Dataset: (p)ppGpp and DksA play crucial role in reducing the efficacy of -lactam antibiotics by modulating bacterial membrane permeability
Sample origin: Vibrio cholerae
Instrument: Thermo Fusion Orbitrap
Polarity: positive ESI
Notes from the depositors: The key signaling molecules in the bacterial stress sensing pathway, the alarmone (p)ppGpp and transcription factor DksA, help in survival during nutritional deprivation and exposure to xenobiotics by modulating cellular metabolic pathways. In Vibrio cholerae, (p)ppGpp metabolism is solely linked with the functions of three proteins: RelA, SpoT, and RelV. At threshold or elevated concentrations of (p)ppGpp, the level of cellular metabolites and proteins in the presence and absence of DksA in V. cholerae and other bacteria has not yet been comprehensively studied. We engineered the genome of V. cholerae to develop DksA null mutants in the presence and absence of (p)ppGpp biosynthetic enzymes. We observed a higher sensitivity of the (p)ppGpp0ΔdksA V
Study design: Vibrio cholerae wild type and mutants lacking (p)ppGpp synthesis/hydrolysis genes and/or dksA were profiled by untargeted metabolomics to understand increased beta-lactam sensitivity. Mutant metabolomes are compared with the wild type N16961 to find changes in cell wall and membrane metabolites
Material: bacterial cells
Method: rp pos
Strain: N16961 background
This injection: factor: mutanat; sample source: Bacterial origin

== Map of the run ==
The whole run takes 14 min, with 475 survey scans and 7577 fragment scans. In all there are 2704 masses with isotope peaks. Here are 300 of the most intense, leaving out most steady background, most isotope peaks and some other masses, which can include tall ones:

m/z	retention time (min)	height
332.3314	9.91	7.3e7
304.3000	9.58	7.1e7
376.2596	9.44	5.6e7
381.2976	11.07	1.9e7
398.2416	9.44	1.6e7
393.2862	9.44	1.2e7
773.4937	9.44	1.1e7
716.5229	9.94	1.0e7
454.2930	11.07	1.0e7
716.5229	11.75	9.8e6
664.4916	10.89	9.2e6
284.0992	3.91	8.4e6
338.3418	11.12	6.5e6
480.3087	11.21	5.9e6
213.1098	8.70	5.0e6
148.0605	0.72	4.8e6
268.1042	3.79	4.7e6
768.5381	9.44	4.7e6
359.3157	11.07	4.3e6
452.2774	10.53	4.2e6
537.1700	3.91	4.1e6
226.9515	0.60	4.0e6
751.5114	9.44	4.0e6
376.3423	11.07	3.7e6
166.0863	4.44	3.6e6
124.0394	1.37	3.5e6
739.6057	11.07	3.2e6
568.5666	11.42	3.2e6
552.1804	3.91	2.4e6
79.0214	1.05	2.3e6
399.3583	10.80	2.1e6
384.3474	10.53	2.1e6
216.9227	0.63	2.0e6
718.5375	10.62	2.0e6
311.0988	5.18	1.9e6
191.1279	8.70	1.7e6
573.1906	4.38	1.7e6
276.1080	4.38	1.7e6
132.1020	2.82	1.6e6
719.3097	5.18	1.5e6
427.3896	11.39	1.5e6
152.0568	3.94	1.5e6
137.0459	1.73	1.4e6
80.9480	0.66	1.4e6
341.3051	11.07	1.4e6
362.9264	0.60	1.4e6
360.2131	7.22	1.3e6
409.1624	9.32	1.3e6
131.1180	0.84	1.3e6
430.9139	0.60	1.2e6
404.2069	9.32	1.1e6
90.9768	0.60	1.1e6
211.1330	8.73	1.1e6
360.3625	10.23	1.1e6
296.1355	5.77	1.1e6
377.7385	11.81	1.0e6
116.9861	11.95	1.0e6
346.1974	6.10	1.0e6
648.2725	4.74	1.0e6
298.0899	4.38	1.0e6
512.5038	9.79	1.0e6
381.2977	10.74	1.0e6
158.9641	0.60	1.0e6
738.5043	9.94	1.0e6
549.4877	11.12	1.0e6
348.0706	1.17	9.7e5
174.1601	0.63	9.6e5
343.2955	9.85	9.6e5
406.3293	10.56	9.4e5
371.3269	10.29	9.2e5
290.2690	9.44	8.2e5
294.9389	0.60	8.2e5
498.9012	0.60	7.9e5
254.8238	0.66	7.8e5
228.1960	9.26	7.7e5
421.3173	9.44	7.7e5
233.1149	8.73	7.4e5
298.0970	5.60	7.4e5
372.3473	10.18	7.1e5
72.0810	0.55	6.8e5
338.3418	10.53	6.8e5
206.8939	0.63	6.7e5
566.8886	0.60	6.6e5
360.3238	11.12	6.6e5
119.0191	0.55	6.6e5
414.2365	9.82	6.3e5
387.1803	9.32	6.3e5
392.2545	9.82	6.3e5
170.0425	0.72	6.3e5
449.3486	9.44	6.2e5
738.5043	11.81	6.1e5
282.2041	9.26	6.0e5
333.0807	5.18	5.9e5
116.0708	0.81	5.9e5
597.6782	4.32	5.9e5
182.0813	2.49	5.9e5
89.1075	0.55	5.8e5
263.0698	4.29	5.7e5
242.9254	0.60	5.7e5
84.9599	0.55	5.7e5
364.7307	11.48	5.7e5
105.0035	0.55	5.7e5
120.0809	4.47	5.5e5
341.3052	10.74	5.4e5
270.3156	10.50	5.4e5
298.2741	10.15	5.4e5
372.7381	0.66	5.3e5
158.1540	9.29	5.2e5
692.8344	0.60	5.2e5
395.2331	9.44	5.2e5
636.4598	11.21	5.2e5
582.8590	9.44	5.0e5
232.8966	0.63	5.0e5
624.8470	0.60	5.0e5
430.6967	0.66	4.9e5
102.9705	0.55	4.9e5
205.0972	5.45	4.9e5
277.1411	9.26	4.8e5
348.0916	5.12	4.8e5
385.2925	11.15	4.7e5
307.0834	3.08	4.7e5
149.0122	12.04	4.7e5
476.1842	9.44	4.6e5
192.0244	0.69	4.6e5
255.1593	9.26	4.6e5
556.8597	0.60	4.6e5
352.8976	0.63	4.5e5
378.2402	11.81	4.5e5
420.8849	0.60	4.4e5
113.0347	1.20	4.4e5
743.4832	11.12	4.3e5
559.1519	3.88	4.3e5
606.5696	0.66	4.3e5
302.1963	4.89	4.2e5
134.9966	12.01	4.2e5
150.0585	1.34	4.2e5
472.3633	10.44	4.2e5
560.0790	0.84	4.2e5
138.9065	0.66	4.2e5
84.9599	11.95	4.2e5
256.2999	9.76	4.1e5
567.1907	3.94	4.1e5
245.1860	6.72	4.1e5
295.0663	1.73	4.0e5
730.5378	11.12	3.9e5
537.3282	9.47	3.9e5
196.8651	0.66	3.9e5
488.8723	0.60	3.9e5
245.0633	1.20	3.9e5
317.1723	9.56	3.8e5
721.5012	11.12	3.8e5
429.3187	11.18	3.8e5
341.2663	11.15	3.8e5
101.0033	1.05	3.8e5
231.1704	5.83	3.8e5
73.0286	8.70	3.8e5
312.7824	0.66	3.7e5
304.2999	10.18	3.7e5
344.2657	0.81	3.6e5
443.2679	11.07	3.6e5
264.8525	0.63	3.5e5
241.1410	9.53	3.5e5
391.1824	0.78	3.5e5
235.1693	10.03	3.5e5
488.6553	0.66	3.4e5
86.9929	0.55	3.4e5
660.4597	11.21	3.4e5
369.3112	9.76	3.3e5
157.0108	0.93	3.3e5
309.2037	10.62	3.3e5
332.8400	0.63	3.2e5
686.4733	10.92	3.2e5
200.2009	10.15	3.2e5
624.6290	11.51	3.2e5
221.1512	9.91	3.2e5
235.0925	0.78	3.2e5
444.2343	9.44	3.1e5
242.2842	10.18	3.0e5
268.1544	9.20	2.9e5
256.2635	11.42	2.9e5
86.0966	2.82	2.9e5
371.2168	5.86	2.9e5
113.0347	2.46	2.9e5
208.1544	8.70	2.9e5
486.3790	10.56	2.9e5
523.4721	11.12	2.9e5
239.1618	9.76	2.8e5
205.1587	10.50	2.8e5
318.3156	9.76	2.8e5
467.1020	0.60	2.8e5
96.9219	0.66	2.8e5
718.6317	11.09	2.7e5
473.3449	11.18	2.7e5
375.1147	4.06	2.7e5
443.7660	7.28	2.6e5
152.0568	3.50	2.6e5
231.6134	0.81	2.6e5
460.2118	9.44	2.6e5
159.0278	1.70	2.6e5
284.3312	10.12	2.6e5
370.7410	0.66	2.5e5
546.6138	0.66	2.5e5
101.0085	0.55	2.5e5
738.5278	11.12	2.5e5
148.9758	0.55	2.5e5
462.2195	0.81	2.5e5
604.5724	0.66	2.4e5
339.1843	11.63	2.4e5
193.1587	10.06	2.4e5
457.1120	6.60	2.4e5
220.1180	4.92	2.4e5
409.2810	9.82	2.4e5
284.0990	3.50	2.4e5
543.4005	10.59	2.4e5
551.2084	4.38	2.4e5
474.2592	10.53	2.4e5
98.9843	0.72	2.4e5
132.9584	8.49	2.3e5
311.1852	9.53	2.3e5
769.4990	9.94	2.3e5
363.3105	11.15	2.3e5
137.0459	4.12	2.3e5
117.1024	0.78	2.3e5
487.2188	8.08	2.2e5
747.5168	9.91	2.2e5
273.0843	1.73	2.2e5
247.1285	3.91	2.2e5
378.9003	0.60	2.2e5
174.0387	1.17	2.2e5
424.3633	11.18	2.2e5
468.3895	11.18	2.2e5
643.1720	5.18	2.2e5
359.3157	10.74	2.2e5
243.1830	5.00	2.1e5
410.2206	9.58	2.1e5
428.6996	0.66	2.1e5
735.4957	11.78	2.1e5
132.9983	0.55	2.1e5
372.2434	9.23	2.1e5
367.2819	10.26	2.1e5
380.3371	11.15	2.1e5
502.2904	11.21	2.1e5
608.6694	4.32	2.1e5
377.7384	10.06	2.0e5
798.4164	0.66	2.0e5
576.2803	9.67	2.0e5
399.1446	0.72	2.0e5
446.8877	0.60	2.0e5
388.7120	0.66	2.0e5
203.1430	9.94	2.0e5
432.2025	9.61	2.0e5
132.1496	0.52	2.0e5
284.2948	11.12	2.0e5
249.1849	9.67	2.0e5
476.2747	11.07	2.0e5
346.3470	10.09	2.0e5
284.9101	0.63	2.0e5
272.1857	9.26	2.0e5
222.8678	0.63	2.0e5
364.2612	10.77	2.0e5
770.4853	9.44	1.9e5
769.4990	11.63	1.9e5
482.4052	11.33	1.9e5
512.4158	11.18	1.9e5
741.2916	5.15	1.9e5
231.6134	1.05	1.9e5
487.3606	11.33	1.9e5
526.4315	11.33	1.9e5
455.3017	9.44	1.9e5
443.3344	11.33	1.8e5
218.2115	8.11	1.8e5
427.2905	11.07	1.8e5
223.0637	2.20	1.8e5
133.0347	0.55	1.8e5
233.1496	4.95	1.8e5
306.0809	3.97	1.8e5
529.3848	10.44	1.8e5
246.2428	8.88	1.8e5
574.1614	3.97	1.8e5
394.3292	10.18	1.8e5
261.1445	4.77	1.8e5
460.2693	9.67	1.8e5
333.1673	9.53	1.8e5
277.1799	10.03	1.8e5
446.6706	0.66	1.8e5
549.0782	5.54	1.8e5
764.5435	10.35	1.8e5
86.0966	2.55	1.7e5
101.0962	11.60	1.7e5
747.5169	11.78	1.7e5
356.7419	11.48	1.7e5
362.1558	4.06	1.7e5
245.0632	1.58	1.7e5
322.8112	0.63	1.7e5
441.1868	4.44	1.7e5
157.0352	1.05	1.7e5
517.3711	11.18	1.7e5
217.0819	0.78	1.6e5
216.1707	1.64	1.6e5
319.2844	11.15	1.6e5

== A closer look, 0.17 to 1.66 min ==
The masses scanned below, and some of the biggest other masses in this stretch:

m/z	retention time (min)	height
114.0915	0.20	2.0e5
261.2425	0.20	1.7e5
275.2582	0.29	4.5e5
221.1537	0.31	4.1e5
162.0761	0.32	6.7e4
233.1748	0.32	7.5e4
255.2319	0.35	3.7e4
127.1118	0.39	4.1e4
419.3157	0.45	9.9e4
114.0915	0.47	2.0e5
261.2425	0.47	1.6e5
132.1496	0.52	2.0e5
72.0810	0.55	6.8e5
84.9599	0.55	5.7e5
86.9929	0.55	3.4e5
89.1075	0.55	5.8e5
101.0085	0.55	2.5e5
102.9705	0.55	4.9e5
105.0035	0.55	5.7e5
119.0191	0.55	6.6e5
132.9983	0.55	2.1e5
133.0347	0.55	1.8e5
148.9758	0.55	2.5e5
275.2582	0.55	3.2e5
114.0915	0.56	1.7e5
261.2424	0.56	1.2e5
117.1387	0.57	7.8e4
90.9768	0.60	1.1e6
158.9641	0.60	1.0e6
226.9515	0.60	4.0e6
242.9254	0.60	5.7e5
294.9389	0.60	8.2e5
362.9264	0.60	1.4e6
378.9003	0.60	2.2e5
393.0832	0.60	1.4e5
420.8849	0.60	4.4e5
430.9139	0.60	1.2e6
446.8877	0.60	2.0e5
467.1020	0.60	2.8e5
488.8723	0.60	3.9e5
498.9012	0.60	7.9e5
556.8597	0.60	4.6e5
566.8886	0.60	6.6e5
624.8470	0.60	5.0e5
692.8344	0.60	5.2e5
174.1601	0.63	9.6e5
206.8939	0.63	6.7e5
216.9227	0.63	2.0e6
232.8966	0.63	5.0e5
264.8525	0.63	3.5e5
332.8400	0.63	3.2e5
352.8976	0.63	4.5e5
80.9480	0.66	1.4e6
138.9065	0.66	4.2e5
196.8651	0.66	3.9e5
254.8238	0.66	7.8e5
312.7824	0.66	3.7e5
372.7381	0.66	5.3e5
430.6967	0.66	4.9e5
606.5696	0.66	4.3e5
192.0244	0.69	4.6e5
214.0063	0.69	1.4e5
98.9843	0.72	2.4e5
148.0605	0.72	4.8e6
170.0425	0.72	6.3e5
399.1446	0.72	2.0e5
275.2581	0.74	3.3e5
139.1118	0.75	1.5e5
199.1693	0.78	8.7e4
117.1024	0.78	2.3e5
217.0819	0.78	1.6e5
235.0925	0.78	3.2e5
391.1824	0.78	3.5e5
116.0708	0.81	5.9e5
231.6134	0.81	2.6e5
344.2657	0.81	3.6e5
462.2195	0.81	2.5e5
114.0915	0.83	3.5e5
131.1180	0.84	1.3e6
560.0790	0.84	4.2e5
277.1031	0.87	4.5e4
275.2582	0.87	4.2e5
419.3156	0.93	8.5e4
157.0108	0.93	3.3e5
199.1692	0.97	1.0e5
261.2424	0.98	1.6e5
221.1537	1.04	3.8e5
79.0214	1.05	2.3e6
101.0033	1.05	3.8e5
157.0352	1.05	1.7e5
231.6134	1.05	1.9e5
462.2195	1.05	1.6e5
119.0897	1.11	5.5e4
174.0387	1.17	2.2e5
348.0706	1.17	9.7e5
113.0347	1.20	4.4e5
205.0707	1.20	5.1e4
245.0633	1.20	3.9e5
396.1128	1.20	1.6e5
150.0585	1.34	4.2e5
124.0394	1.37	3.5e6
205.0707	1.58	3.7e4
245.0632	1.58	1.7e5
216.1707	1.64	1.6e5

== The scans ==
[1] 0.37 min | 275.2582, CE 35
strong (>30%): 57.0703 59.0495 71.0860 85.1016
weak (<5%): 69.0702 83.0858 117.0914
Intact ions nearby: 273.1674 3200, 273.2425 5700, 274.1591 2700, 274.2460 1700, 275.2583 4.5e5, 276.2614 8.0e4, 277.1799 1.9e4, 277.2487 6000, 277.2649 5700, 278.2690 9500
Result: Ion C16H35O3+, likely [M+H]+ of C16H34O3; structure open. Estimated probability 0.99.
Peaks:
- m/z 117.0914 C6H13O2+
- m/z 85.1016 C6H13+
- m/z 71.0860 C5H11+
- m/z 59.0495 C3H7O+
- m/z 57.0703 C4H9+
Ranked candidates for C16H34O3 [M+H]+:
- 1-(1-decoxypropan-2-yloxy)propan-2-ol, CCCCCCCCCCOCC(C)OCC(C)O (0.11)
- CC(C)CCCC(C)CCOCC(C)OCC(C)O (in silico) (0.08)
- not listed (0.81)

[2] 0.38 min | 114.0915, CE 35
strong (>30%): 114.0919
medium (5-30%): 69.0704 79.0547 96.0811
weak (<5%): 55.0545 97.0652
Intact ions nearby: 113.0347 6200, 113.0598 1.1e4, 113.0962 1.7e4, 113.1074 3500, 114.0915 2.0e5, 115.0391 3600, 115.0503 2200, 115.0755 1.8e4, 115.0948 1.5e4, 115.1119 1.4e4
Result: Composition C6H12NO+; not identified further. Estimated probability 1.00.
Peaks:
- m/z 114.0919 C6H12NO+ precursor
- m/z 97.0652 C6H9O+ loss of NH3
- m/z 96.0811 C6H10N+ loss of H2O
- m/z 79.0547 C6H7+ loss of H2O + NH3
- m/z 69.0704 C5H9+ loss of CH3NO
- m/z 55.0545 C4H7+ loss of C2H5NO

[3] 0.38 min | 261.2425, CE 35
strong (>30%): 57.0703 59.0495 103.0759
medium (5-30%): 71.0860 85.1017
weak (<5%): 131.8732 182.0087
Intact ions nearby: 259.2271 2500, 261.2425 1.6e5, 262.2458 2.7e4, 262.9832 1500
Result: Ion C15H33O3+, likely [M+H]+ of C15H32O3; structure open. Estimated probability 0.97.
Peaks:
- m/z 103.0759 C5H11O2+
- m/z 85.1017 C6H13+
- m/z 71.0860 C5H11+
- m/z 59.0495 C3H7O+
- m/z 57.0703 C4H9+
Ranked candidates for C15H32O3 [M+H]+:
- 1-[2-(2-methoxyethoxy)ethoxy]decane, CCCCCCCCCCOCCOCCOC (0.45)
- not listed (0.55)

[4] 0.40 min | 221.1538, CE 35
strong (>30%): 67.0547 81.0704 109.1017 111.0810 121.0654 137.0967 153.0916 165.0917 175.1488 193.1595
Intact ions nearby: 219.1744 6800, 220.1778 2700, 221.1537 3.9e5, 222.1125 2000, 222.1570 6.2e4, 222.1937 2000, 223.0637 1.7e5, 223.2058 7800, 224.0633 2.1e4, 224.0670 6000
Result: Composition C14H21O2+; not identified further. Estimated probability 1.00.
Peaks:
- m/z 193.1595 C13H21O+ loss of CO
- m/z 175.1488 C13H19+ loss of CH2O2
- m/z 165.0917 C10H13O2+ loss of C4H8
- m/z 153.0916 C9H13O2+ loss of C5H8
- m/z 137.0967 C9H13O+ loss of C5H8O
- m/z 121.0654 C8H9O+
- m/z 111.0810 C7H11O+
- m/z 109.1017 C8H13+
- m/z 81.0704 C6H9+
- m/z 67.0547 C5H7+

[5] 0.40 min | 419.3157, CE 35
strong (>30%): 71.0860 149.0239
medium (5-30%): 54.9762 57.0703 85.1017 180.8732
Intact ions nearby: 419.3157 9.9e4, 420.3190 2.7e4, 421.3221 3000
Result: Formula only (level 4): C26H42O4, [M+H]+.
Peaks:
- m/z 149.0239 C8H5O3+
- m/z 85.1017 C6H13+
- m/z 71.0860 C5H11+
- m/z 57.0703 C4H9+

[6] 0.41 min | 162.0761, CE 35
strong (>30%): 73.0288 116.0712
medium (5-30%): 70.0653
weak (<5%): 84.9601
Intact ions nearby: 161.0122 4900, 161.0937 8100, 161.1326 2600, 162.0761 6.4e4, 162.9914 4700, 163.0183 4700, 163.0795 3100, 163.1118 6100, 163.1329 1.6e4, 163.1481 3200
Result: Composition C6H12NO4+; not identified further. Estimated probability 0.99.
Peaks:
- m/z 116.0712 C5H10NO2+ loss of CH2O2
- m/z 73.0288 C3H5O2+ loss of C3H7NO2
- m/z 70.0653 C4H8N+ loss of C2H4O4

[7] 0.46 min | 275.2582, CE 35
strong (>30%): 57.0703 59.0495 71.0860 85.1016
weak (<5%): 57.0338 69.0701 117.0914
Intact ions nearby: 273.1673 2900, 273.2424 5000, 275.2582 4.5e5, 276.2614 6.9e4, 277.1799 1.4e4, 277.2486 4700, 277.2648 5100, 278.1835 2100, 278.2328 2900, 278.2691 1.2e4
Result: Ion C16H35O3+, likely [M+H]+ of C16H34O3; structure open. Estimated probability 0.99.
Peaks:
- m/z 85.1016 C6H13+
- m/z 71.0860 C5H11+
- m/z 59.0495 C3H7O+
- m/z 57.0703 C4H9+
Ranked candidates for C16H34O3 [M+H]+:
- 1-(1-decoxypropan-2-yloxy)propan-2-ol, CCCCCCCCCCOCC(C)OCC(C)O (0.11)
- CC(C)CCCC(C)CCOCC(C)OCC(C)O (in silico) (0.08)
- not listed (0.81)

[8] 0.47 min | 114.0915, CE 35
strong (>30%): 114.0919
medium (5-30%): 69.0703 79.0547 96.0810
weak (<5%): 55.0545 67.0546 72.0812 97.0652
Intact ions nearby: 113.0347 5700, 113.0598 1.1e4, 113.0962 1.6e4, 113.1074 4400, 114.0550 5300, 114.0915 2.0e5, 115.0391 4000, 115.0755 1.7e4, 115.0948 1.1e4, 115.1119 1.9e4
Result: Composition C6H12NO+; not identified further. Estimated probability 1.00.
Peaks:
- m/z 114.0919 C6H12NO+ precursor
- m/z 97.0652 C6H9O+ loss of NH3
- m/z 96.0810 C6H10N+ loss of H2O
- m/z 79.0547 C6H7+ loss of H2O + NH3
- m/z 72.0812 C4H10N+ loss of C2H2O
- m/z 69.0703 C5H9+ loss of CH3NO
- m/z 67.0546 C5H7+ loss of CH5NO
- m/z 55.0545 C4H7+ loss of C2H5NO

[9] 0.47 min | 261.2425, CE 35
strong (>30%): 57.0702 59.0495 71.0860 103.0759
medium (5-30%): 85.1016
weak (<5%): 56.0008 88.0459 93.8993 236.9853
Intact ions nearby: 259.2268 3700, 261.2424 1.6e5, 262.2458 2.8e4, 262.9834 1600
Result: Ion C15H33O3+, likely [M+H]+ of C15H32O3; structure open. Estimated probability 0.97. Likely class: Organooxygen compounds.
Peaks:
- m/z 103.0759 C5H11O2+
- m/z 85.1016 C6H13+
- m/z 71.0860 C5H11+
- m/z 59.0495 C3H7O+
- m/z 57.0702 C4H9+
Ranked candidates for C15H32O3 [M+H]+:
- 1-[2-(2-methoxyethoxy)ethoxy]decane, CCCCCCCCCCOCCOCCOC (0.45)
- not listed (0.55)

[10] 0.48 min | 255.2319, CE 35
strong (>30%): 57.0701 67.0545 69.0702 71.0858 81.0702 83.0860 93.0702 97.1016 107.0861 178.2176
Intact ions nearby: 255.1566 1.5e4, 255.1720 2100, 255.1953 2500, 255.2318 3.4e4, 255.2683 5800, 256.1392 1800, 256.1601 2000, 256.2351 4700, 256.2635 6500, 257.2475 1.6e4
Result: Composition C16H31O2+; not identified further. Estimated probability 1.00. Likely class: Fatty Acyls.
Peaks:
- m/z 107.0861 C8H11+
- m/z 97.1016 C7H13+
- m/z 93.0702 C7H9+
- m/z 83.0860 C6H11+
- m/z 81.0702 C6H9+
- m/z 71.0858 C5H11+
- m/z 69.0702 C5H9+
- m/z 67.0545 C5H7+
- m/z 57.0701 C4H9+

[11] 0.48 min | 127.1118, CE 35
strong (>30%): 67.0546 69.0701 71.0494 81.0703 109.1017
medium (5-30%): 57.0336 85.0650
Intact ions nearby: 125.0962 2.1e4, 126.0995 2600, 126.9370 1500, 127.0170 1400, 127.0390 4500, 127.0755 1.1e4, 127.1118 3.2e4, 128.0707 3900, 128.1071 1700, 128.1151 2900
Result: Ion C8H15O+, likely [M+H]+ of C8H14O; structure open. Estimated probability 0.92.
Peaks:
- m/z 109.1017 C8H13+ loss of H2O
- m/z 85.0650 C5H9O+ loss of C3H6
- m/z 81.0703 C6H9+ loss of C2H6O
- m/z 71.0494 C4H7O+ loss of C4H8
- m/z 69.0701 C5H9+ loss of C3H6O
- m/z 67.0546 C5H7+ loss of C3H8O
- m/z 57.0336 C3H5O+ loss of C5H10

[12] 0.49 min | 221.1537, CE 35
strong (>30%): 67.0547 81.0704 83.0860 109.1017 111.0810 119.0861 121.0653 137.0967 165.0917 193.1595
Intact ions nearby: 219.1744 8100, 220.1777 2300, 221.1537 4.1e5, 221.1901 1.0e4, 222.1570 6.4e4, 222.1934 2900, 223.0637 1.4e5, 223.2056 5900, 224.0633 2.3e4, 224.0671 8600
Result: Composition C14H21O2+; not identified further. Estimated probability 1.00.
Peaks:
- m/z 193.1595 C13H21O+ loss of CO
- m/z 165.0917 C10H13O2+ loss of C4H8
- m/z 137.0967 C9H13O+ loss of C5H8O
- m/z 121.0653 C8H9O+
- m/z 119.0861 C9H11+
- m/z 111.0810 C7H11O+
- m/z 109.1017 C8H13+
- m/z 83.0860 C6H11+
- m/z 81.0704 C6H9+
- m/z 67.0547 C5H7+

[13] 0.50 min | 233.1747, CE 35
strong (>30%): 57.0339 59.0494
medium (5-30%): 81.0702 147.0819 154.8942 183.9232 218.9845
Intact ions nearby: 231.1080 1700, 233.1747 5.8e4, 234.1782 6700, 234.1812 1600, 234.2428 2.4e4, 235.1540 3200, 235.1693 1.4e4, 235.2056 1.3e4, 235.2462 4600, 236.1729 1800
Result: Composition C12H25O4+; not identified further. Estimated probability 0.98.
Peaks:
- m/z 81.0702 C6H9+
- m/z 59.0494 C3H7O+
- m/z 57.0339 C3H5O+
Ranked candidates:
- C=CCOCC(C)OCC(C)OCC(C)O as [M+H]+ (0.05)
- Tetrapropylene glycol, CC(O)COC(C)COC(C)COC(C)CO as [M+H-H2O]+ (0.05)
- not listed (0.90)

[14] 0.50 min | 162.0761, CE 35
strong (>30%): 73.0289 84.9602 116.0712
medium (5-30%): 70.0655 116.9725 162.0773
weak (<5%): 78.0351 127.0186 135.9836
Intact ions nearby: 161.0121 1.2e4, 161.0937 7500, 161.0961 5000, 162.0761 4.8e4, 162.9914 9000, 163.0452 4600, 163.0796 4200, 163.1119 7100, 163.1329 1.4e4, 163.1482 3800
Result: Composition C6H12NO4+; not identified further. Estimated probability 0.99.
Peaks:
- m/z 162.0773 C6H12NO4+ precursor
- m/z 116.0712 C5H10NO2+ loss of CH2O2
- m/z 78.0351 C5H4N+
- m/z 73.0289 C3H5O2+ loss of C3H7NO2
- m/z 70.0655 C4H8N+ loss of C2H4O4

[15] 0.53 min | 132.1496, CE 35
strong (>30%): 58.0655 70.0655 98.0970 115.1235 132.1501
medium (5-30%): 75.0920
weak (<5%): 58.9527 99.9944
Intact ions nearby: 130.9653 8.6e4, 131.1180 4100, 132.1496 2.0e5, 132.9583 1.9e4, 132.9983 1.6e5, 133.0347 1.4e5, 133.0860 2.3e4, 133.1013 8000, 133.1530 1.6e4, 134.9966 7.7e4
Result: Composition C6H18N3+; not identified further. Estimated probability 1.00. Likely class: Organonitrogen compounds.
Peaks:
- m/z 132.1501 C6H18N3+ precursor
- m/z 115.1235 C6H15N2+ loss of NH3
- m/z 75.0920 C3H11N2+ loss of C3H7N
- m/z 70.0655 C4H8N+
- m/z 58.0655 C3H8N+ loss of C3H10N2

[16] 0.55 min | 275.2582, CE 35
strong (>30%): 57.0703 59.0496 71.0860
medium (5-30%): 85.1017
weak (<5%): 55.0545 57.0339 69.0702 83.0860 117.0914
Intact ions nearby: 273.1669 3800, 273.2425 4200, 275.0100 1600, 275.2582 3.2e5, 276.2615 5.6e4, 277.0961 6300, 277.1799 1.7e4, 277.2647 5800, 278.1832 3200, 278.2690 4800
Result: Ion C16H35O3+, likely [M+H]+ of C16H34O3; structure open. Estimated probability 0.99.
Peaks:
- m/z 117.0914 C6H13O2+
- m/z 85.1017 C6H13+
- m/z 71.0860 C5H11+
- m/z 59.0496 C3H7O+
- m/z 57.0703 C4H9+
Ranked candidates for C16H34O3 [M+H]+:
- 1-(1-decoxypropan-2-yloxy)propan-2-ol, CCCCCCCCCCOCC(C)OCC(C)O (0.11)
- CC(C)CCCC(C)CCOCC(C)OCC(C)O (in silico) (0.08)
- not listed (0.81)

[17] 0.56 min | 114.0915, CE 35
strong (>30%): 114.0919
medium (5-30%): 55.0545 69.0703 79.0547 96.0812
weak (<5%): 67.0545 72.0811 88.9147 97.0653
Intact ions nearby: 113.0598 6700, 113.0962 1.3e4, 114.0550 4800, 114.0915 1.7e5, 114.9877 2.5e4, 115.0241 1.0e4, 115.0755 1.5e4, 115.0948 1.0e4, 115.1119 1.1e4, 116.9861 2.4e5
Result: Composition C6H12NO+; not identified further. Estimated probability 1.00.
Peaks:
- m/z 114.0919 C6H12NO+ precursor
- m/z 97.0653 C6H9O+ loss of NH3
- m/z 96.0812 C6H10N+ loss of H2O
- m/z 79.0547 C6H7+ loss of H2O + NH3
- m/z 72.0811 C4H10N+ loss of C2H2O
- m/z 69.0703 C5H9+ loss of CH3NO
- m/z 67.0545 C5H7+ loss of CH5NO
- m/z 55.0545 C4H7+ loss of C2H5NO

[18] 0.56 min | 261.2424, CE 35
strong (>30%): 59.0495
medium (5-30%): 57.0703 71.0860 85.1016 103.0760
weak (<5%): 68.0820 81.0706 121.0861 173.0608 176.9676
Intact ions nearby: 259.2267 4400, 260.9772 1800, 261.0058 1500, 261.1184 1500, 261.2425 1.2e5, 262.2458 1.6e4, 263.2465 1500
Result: Ion C15H33O3+, likely [M+H]+ of C15H32O3; structure open. Estimated probability 0.96.
Peaks:
- m/z 121.0861 C5H13O3+
- m/z 103.0760 C5H11O2+
- m/z 85.1016 C6H13+
- m/z 71.0860 C5H11+
- m/z 59.0495 C3H7O+
- m/z 57.0703 C4H9+
Ranked candidates for C15H32O3 [M+H]+:
- 1-[2-(2-methoxyethoxy)ethoxy]decane, CCCCCCCCCCOCCOCCOC (0.45)
- not listed (0.55)

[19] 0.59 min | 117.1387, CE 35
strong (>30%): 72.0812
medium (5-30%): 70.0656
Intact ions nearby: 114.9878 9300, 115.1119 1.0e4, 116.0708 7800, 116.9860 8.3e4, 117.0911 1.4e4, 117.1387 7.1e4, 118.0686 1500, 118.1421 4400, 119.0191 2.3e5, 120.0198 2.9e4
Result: [M+H]+ of C6H16N2; best candidate, uncertain: Tetramethylethylenediamine, CN(C)CCN(C)C. Estimated probability 0.62. The spectrum may be mixed.
Peaks:
- m/z 72.0812 C4H10N+ loss of C2H7N
Ranked candidates for C6H16N2 [M+H]+:
- Tetramethylethylenediamine, CN(C)CCN(C)C (0.62)
- N,N'-Diethylethylenediamine, CCNCCNCC (0.09)
- not listed (0.29)

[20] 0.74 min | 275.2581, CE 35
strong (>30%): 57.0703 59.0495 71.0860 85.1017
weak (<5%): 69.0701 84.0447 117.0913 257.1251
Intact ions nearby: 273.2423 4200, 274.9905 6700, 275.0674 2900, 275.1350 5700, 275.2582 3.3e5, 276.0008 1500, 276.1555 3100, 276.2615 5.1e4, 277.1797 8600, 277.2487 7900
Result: Ion C16H35O3+, likely [M+H]+ of C16H34O3; structure open. Estimated probability 0.98.
Peaks:
- m/z 85.1017 C6H13+
- m/z 71.0860 C5H11+
- m/z 59.0495 C3H7O+
- m/z 57.0703 C4H9+
Ranked candidates for C16H34O3 [M+H]+:
- 1-(1-decoxypropan-2-yloxy)propan-2-ol, CCCCCCCCCCOCC(C)OCC(C)O (0.11)
- CC(C)CCCC(C)CCOCC(C)OCC(C)O (in silico) (0.08)
- not listed (0.81)

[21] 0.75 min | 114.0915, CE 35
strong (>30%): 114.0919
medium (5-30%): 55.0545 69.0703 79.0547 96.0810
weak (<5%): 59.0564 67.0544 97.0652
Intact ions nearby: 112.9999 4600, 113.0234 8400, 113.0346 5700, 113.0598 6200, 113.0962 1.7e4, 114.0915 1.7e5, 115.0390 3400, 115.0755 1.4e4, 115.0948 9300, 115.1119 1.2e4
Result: Composition C6H12NO+; not identified further. Estimated probability 1.00.
Peaks:
- m/z 114.0919 C6H12NO+ precursor
- m/z 97.0652 C6H9O+ loss of NH3
- m/z 96.0810 C6H10N+ loss of H2O
- m/z 79.0547 C6H7+ loss of H2O + NH3
- m/z 69.0703 C5H9+ loss of CH3NO
- m/z 67.0544 C5H7+ loss of CH5NO
- m/z 55.0545 C4H7+ loss of C2H5NO

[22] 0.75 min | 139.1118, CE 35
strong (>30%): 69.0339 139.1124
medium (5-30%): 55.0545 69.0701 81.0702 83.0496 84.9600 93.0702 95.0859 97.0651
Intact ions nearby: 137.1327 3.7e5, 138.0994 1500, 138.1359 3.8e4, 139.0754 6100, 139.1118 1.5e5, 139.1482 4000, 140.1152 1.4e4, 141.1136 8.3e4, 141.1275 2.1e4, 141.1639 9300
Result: Isophorone, C9H14O, [M+H]+, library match (level 2). SMILES O=C1C=C(C)CC(C)(C)C1.
Peaks:
- m/z 139.1124 C9H15O+ precursor
- m/z 97.0651 C6H9O+ loss of C3H6
- m/z 95.0859 C7H11+ loss of C2H4O
- m/z 93.0702 C7H9+ loss of C2H6O
- m/z 83.0496 C5H7O+ loss of C4H8
- m/z 81.0702 C6H9+ loss of C3H6O
- m/z 69.0339 C4H5O+ loss of C5H10
- m/z 55.0545 C4H7+ loss of C5H8O

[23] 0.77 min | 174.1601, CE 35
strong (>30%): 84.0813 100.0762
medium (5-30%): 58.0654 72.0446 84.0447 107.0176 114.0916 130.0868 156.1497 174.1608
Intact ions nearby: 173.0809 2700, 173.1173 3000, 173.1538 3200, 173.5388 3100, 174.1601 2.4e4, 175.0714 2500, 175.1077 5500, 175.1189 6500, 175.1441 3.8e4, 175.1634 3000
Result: Ion C8H20N3O+, likely [M+H]+ of C8H19N3O; structure open. Estimated probability 0.77.
Peaks:
- m/z 174.1608 C8H20N3O+ precursor
- m/z 156.1497 C8H18N3+ loss of H2O
- m/z 114.0916 C6H12NO+ loss of C2H8N2
- m/z 100.0762 C5H10NO+ loss of C3H10N2
- m/z 84.0813 C5H10N+ loss of C3H10N2O
- m/z 84.0447 C4H6NO+
- m/z 72.0446 C3H6NO+
- m/z 58.0654 C3H8N+
Ranked candidates for C8H19N3O [M+H]+:
- N-[3-(3-aminopropylamino)propyl]acetamide, CC(=O)NCCCNCCCN (0.21)
- not listed (0.79)

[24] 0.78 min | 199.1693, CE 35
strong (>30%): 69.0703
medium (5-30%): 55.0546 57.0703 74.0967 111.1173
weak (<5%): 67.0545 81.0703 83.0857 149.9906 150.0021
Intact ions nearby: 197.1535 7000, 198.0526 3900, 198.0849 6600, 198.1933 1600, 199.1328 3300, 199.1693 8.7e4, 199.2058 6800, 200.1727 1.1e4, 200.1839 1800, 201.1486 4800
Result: Composition C12H23O2+; not identified further. Estimated probability 1.00.
Peaks:
- m/z 111.1173 C8H15+ loss of C4H8O2
- m/z 83.0857 C6H11+
- m/z 81.0703 C6H9+
- m/z 69.0703 C5H9+
- m/z 57.0703 C4H9+
- m/z 55.0546 C4H7+

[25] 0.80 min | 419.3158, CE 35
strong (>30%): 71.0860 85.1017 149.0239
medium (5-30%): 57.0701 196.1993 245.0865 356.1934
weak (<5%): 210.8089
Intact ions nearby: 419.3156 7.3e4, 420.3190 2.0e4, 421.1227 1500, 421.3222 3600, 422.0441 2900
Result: C26H43O4+ fits the precursor's mass; [M+H]+ of C26H42O4. Structure not assigned.
Peaks:
- m/z 149.0239 C8H5O3+
- m/z 85.1017 C6H13+
- m/z 71.0860 C5H11+
- m/z 57.0701 C4H9+

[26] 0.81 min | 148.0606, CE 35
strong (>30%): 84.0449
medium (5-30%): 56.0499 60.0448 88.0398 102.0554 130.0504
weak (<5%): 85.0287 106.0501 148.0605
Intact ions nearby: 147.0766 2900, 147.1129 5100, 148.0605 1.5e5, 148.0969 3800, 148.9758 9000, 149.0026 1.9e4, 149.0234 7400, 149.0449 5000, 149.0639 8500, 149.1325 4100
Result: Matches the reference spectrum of glutamic acid. Formula C5H9NO4, ion [M+H]+, structure NC(CCC(=O)O)C(=O)O.
Peaks:
- m/z 148.0605 C5H10NO4+ precursor
- m/z 130.0504 C5H8NO3+ loss of H2O
- m/z 102.0554 C4H8NO2+ loss of CH2O2
- m/z 85.0287 C4H5O2+ loss of CH5NO2
- m/z 84.0449 C4H6NO+ loss of CH2O2 + H2O
- m/z 56.0499 C3H6N+ loss of C2H4O4

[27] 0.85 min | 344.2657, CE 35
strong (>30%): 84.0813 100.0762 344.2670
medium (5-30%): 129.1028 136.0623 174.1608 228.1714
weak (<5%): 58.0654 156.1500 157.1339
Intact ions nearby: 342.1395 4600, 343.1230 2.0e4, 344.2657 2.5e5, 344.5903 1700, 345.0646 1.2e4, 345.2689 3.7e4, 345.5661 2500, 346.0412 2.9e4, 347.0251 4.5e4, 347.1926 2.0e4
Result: Formula only (level 4): C16H33N5O3, [M+H]+.
Peaks:
- m/z 344.2670 C16H34N5O3+ precursor
- m/z 228.1714 C11H22N3O2+
- m/z 174.1608 C8H20N3O+
- m/z 157.1339 C8H17N2O+
- m/z 156.1500 C8H18N3+
- m/z 136.0623 C5H6N5+
- m/z 129.1028 C6H13N2O+
- m/z 100.0762 C5H10NO+
- m/z 84.0813 C5H10N+
- m/z 58.0654 C3H8N+

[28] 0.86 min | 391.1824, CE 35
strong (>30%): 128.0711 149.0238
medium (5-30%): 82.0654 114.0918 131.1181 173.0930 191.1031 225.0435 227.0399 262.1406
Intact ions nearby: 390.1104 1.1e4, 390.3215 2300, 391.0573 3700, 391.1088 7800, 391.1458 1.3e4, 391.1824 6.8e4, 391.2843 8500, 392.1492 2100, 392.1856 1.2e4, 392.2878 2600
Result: Ion C15H27N4O8+, likely [M+H]+ of C15H26N4O8; structure open. Estimated probability 0.94.
Peaks:
- m/z 262.1406 C10H20N3O5+
- m/z 191.1031 C7H15N2O4+
- m/z 173.0930 C7H13N2O3+
- m/z 149.0238 C8H5O3+
- m/z 131.1181 C6H15N2O+
- m/z 128.0711 C6H10NO2+
- m/z 114.0918 C6H12NO+
- m/z 82.0654 C5H8N+
Ranked candidates for C15H26N4O8 [M+H]+:
- alanyl-gamma-glutamyl-meso-diaminopimelic acid, CC(N)C(=O)NC(CCC(=O)NC(CCCC(N)C(=O)O)C(=O)O)C(=O)O (0.48)
- CC(NC(=O)C(CCCC(N)C(=O)O)NC(=O)CCC(N)C(=O)O)C(=O)O (0.07)
- not listed (0.45)

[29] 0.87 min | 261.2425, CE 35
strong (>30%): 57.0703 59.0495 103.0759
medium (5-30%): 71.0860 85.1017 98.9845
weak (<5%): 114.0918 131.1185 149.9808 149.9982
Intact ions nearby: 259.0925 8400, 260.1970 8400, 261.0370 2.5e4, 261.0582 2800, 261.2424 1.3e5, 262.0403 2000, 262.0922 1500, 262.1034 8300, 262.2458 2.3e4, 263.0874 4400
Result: Ion C15H33O3+, likely [M+H]+ of C15H32O3; structure open. Estimated probability 0.95. Likely class: Organooxygen compounds.
Peaks:
- m/z 103.0759 C5H11O2+
- m/z 85.1017 C6H13+
- m/z 71.0860 C5H11+
- m/z 59.0495 C3H7O+
- m/z 57.0703 C4H9+
Ranked candidates for C15H32O3 [M+H]+:
- 1-[2-(2-methoxyethoxy)ethoxy]decane, CCCCCCCCCCOCCOCCOC (0.45)
- not listed (0.55)

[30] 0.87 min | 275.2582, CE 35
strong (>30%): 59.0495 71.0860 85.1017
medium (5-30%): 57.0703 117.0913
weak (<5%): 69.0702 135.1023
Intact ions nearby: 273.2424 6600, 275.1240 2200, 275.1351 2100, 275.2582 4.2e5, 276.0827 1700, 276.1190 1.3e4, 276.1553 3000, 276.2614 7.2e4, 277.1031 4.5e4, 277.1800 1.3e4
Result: Ion C16H35O3+, likely [M+H]+ of C16H34O3; structure open. Estimated probability 0.99.
Peaks:
- m/z 117.0913 C6H13O2+
- m/z 85.1017 C6H13+
- m/z 71.0860 C5H11+
- m/z 69.0702 C5H9+
- m/z 59.0495 C3H7O+
- m/z 57.0703 C4H9+
Ranked candidates for C16H34O3 [M+H]+:
- 1-(1-decoxypropan-2-yloxy)propan-2-ol, CCCCCCCCCCOCC(C)OCC(C)O (0.11)
- CC(C)CCCC(C)CCOCC(C)OCC(C)O (in silico) (0.08)
- not listed (0.81)

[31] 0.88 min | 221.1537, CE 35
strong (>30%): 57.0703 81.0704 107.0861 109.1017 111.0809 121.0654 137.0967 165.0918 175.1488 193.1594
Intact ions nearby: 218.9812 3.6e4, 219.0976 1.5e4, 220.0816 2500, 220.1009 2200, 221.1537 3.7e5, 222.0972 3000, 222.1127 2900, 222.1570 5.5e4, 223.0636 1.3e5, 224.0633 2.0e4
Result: Composition C14H21O2+; not identified further. Estimated probability 1.00.
Peaks:
- m/z 193.1594 C13H21O+ loss of CO
- m/z 175.1488 C13H19+ loss of CH2O2
- m/z 165.0918 C10H13O2+ loss of C4H8
- m/z 137.0967 C9H13O+ loss of C5H8O
- m/z 121.0654 C8H9O+
- m/z 111.0809 C7H11O+
- m/z 109.1017 C8H13+
- m/z 107.0861 C8H11+
- m/z 81.0704 C6H9+
- m/z 57.0703 C4H9+

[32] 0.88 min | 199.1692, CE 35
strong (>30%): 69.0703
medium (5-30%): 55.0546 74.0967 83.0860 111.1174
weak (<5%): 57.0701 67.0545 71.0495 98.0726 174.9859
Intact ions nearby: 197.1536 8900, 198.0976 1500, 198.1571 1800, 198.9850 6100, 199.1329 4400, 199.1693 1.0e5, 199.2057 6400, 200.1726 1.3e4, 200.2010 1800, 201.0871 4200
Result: Composition C12H23O2+; not identified further. Estimated probability 1.00.
Peaks:
- m/z 111.1174 C8H15+ loss of C4H8O2
- m/z 83.0860 C6H11+
- m/z 69.0703 C5H9+
- m/z 57.0701 C4H9+
- m/z 55.0546 C4H7+

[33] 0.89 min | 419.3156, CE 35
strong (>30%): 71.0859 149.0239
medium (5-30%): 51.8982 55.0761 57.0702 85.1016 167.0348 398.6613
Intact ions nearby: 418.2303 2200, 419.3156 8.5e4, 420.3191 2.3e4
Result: Formula C26H42O4 ([M+H]+), rings plus double bonds: 6. No structure assigned.
Peaks:
- m/z 167.0348 C8H7O4+
- m/z 149.0239 C8H5O3+
- m/z 85.1016 C6H13+
- m/z 71.0859 C5H11+
- m/z 57.0702 C4H9+

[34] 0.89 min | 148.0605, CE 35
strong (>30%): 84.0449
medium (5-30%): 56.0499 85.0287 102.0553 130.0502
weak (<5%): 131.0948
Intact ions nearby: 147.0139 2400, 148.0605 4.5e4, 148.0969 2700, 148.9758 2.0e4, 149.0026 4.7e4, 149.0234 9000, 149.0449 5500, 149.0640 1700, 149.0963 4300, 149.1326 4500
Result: Neutral formula C5H9NO4 ([M+H]+); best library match glutamic acid, SMILES NC(CCC(=O)O)C(=O)O.
Peaks:
- m/z 130.0502 C5H8NO3+ loss of H2O
- m/z 102.0553 C4H8NO2+ loss of CH2O2
- m/z 85.0287 C4H5O2+ loss of CH5NO2
- m/z 84.0449 C4H6NO+ loss of CH2O2 + H2O
- m/z 56.0499 C3H6N+ loss of C2H4O4

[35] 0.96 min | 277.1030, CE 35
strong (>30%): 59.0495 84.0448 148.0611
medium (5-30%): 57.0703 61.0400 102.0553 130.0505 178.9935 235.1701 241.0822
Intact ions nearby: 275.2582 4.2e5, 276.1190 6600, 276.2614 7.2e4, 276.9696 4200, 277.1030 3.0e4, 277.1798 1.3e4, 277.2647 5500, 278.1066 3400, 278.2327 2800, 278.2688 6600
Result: Ion formula probably C10H17N2O7+. This ion alone may not settle the call. Estimated probability 0.84.
Peaks:
- m/z 241.0822 C10H13N2O5+ loss of 2 H2O
- m/z 178.9935 C3H3N2O7+ loss of C7H14
- m/z 148.0611 C5H10NO4+
- m/z 130.0505 C5H8NO3+
- m/z 102.0553 C4H8NO2+
- m/z 84.0448 C4H6NO+
- m/z 59.0495 C3H7O+
- m/z 57.0703 C4H9+

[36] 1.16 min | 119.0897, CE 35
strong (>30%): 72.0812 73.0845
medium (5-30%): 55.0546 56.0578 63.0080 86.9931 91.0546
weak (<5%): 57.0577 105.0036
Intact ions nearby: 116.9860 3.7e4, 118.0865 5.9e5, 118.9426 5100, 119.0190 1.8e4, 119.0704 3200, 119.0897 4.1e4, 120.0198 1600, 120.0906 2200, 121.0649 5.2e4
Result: Composition C5H12NO2+; not identified further. The selected precursor is its M+1 isotope peak. Estimated probability 0.98.

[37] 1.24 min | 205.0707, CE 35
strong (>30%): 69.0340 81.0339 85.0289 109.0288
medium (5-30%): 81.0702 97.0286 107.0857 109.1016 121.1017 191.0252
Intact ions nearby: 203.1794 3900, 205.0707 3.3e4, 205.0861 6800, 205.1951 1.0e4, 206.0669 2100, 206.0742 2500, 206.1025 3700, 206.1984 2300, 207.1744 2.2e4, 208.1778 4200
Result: Composition C8H13O6+; not identified further. Estimated probability 0.99.
Peaks:
- m/z 109.0288 C6H5O2+
- m/z 97.0286 C5H5O2+
- m/z 85.0289 C4H5O2+
- m/z 81.0702 C6H9+
- m/z 81.0339 C5H5O+
- m/z 69.0340 C4H5O+

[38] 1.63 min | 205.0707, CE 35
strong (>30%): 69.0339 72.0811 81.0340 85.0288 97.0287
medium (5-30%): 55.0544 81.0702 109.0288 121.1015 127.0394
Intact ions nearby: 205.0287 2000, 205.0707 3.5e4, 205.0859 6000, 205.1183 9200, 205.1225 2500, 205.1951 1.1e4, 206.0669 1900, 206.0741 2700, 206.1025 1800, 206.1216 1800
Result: Composition C8H13O6+; not identified further. Estimated probability 0.99.
Peaks:
- m/z 127.0394 C6H7O3+ loss of C2H6O3
- m/z 109.0288 C6H5O2+
- m/z 97.0287 C5H5O2+
- m/z 85.0288 C4H5O2+
- m/z 81.0702 C6H9+
- m/z 81.0340 C5H5O+
- m/z 69.0339 C4H5O+
- m/z 55.0544 C4H7+

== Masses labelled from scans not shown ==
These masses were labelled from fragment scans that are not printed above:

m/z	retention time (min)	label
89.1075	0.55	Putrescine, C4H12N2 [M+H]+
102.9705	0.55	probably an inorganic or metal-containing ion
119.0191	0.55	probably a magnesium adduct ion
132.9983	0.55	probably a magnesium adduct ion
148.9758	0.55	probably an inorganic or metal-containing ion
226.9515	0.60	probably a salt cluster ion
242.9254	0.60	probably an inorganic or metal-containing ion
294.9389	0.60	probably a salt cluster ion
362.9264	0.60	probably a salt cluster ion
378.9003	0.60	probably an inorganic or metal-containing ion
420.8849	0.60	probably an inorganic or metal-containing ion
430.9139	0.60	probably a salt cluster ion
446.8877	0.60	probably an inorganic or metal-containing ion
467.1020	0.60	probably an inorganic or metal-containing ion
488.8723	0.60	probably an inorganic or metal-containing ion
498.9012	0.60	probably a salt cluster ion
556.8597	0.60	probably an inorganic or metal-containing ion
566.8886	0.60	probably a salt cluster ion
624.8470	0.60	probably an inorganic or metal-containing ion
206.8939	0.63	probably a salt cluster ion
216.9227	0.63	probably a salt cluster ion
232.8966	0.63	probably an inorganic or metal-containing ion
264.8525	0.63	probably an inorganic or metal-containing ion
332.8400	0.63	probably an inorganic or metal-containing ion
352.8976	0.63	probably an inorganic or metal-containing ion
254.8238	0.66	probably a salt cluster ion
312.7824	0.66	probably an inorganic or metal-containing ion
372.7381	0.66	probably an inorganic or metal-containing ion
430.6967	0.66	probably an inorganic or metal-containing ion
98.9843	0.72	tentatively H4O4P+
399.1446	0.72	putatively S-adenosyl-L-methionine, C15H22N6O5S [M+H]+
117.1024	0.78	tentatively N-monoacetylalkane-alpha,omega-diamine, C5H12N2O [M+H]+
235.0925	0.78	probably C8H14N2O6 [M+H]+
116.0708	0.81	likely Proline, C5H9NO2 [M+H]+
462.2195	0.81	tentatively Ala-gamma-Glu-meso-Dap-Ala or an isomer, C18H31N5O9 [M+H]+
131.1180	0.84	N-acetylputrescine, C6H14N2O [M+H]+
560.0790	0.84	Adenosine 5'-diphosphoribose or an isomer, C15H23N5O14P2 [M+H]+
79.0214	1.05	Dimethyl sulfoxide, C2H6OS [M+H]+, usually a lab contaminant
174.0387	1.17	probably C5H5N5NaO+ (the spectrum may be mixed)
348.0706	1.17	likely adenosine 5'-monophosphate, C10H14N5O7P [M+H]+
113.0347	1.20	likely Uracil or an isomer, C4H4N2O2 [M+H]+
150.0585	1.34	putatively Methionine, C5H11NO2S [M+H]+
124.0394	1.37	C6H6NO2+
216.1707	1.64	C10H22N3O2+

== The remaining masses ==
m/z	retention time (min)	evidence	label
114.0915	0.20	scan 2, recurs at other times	C6H12NO+ (perhaps background, or a peak's tail)
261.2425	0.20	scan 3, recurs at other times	probably C15H32O3 [M+H]+ (perhaps background, or a peak's tail)
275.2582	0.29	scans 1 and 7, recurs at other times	probably C16H34O3 [M+H]+ (perhaps background, or a peak's tail)
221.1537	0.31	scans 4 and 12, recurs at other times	C14H21O2+ (perhaps background, or a peak's tail)
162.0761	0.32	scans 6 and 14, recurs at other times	C6H12NO4+ (perhaps background, or a peak's tail)
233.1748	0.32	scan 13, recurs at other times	C12H25O4+ (perhaps background, or a peak's tail)
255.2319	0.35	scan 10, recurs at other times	C16H31O2+ (perhaps background, or a peak's tail)
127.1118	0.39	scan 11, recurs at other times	probably C8H14O [M+H]+ (perhaps background, or a peak's tail)
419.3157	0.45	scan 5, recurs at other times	probably C26H42O4 [M+H]+ (perhaps background, or a peak's tail)
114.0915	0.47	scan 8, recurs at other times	C6H12NO+ (perhaps background, or a peak's tail)
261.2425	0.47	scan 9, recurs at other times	probably C15H32O3 [M+H]+ (perhaps background, or a peak's tail)
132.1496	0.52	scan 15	C6H18N3+
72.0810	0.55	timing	probably [M+H-NH3]+ of the molecule that gives 89.1075 (Putrescine)
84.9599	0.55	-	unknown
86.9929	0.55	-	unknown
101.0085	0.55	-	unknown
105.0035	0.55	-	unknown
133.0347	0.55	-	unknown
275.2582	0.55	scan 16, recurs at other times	probably C16H34O3 [M+H]+ (perhaps background, or a peak's tail)
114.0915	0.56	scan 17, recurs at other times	C6H12NO+ (perhaps background, or a peak's tail)
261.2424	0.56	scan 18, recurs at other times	probably C15H32O3 [M+H]+ (perhaps background, or a peak's tail)
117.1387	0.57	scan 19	tentatively Tetramethylethylenediamine, C6H16N2 [M+H]+ (the spectrum may be mixed), usually a lab contaminant
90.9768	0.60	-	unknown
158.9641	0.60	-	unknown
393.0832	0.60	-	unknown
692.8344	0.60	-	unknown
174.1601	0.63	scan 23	probably C8H19N3O [M+H]+
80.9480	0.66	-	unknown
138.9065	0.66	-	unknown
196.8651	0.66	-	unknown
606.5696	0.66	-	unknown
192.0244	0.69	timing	probably [M+2Na-H]+ of the molecule that gives 148.0605 (putatively glutamic acid)
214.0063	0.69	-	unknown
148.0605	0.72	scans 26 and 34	putatively glutamic acid, C5H9NO4 [M+H]+
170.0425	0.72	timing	probably [M+Na]+ of the molecule that gives 148.0605 (putatively glutamic acid)
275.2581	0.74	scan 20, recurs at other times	probably C16H34O3 [M+H]+ (perhaps background, or a peak's tail)
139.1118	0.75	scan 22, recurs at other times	putatively Isophorone, C9H14O [M+H]+ (perhaps background, or a peak's tail)
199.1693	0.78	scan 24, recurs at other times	C12H23O2+ (perhaps background, or a peak's tail)
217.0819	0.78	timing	probably [M+H-H2O]+ of the molecule that gives 235.0925 (C8H14N2O6)
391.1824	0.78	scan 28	probably C15H26N4O8 [M+H]+
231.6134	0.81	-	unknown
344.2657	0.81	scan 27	probably C16H33N5O3 [M+H]+
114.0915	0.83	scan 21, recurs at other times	C6H12NO+ (perhaps background, or a peak's tail)
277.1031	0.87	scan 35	tentatively C10H17N2O7+
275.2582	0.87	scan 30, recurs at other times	probably C16H34O3 [M+H]+ (perhaps background, or a peak's tail)
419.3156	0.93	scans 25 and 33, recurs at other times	probably C26H42O4 [M+H]+ (perhaps background, or a peak's tail)
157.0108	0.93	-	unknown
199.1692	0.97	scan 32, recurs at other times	C12H23O2+ (perhaps background, or a peak's tail)
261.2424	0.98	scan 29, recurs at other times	probably C15H32O3 [M+H]+ (perhaps background, or a peak's tail)
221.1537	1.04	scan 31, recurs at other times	C14H21O2+ (perhaps background, or a peak's tail)
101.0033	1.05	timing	probably [M+Na]+ of the molecule that gives 79.0214 (Dimethyl sulfoxide), usually a lab contaminant
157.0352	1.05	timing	probably [2M+H]+ of the molecule that gives 79.0214 (Dimethyl sulfoxide), usually a lab contaminant
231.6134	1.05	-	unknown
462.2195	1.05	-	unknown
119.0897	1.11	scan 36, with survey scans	probably an isotope peak of 118.0864
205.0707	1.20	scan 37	C8H13O6+
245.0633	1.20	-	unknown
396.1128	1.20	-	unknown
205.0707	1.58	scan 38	C8H13O6+
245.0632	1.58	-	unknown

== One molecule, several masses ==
- At 0.55 min, 2 masses probably come from one molecule, Putrescine (C4H12N2): 89.1075 [M+H]+ and 72.0810 [M+H-NH3]+.
- At 0.72 min, 3 masses probably come from one molecule, putatively glutamic acid (C5H9NO4): 148.0605 [M+H]+, 170.0425 [M+Na]+ and 192.0244 [M+2Na-H]+.
- At 0.78 min, 2 masses probably come from one molecule, C8H14N2O6: 235.0925 [M+H]+ and 217.0819 [M+H-H2O]+.
- At 1.05 min, 3 masses probably come from one molecule, Dimethyl sulfoxide (C2H6OS), usually a lab contaminant: 79.0214 [M+H]+, 101.0033 [M+Na]+ and 157.0352 [2M+H]+.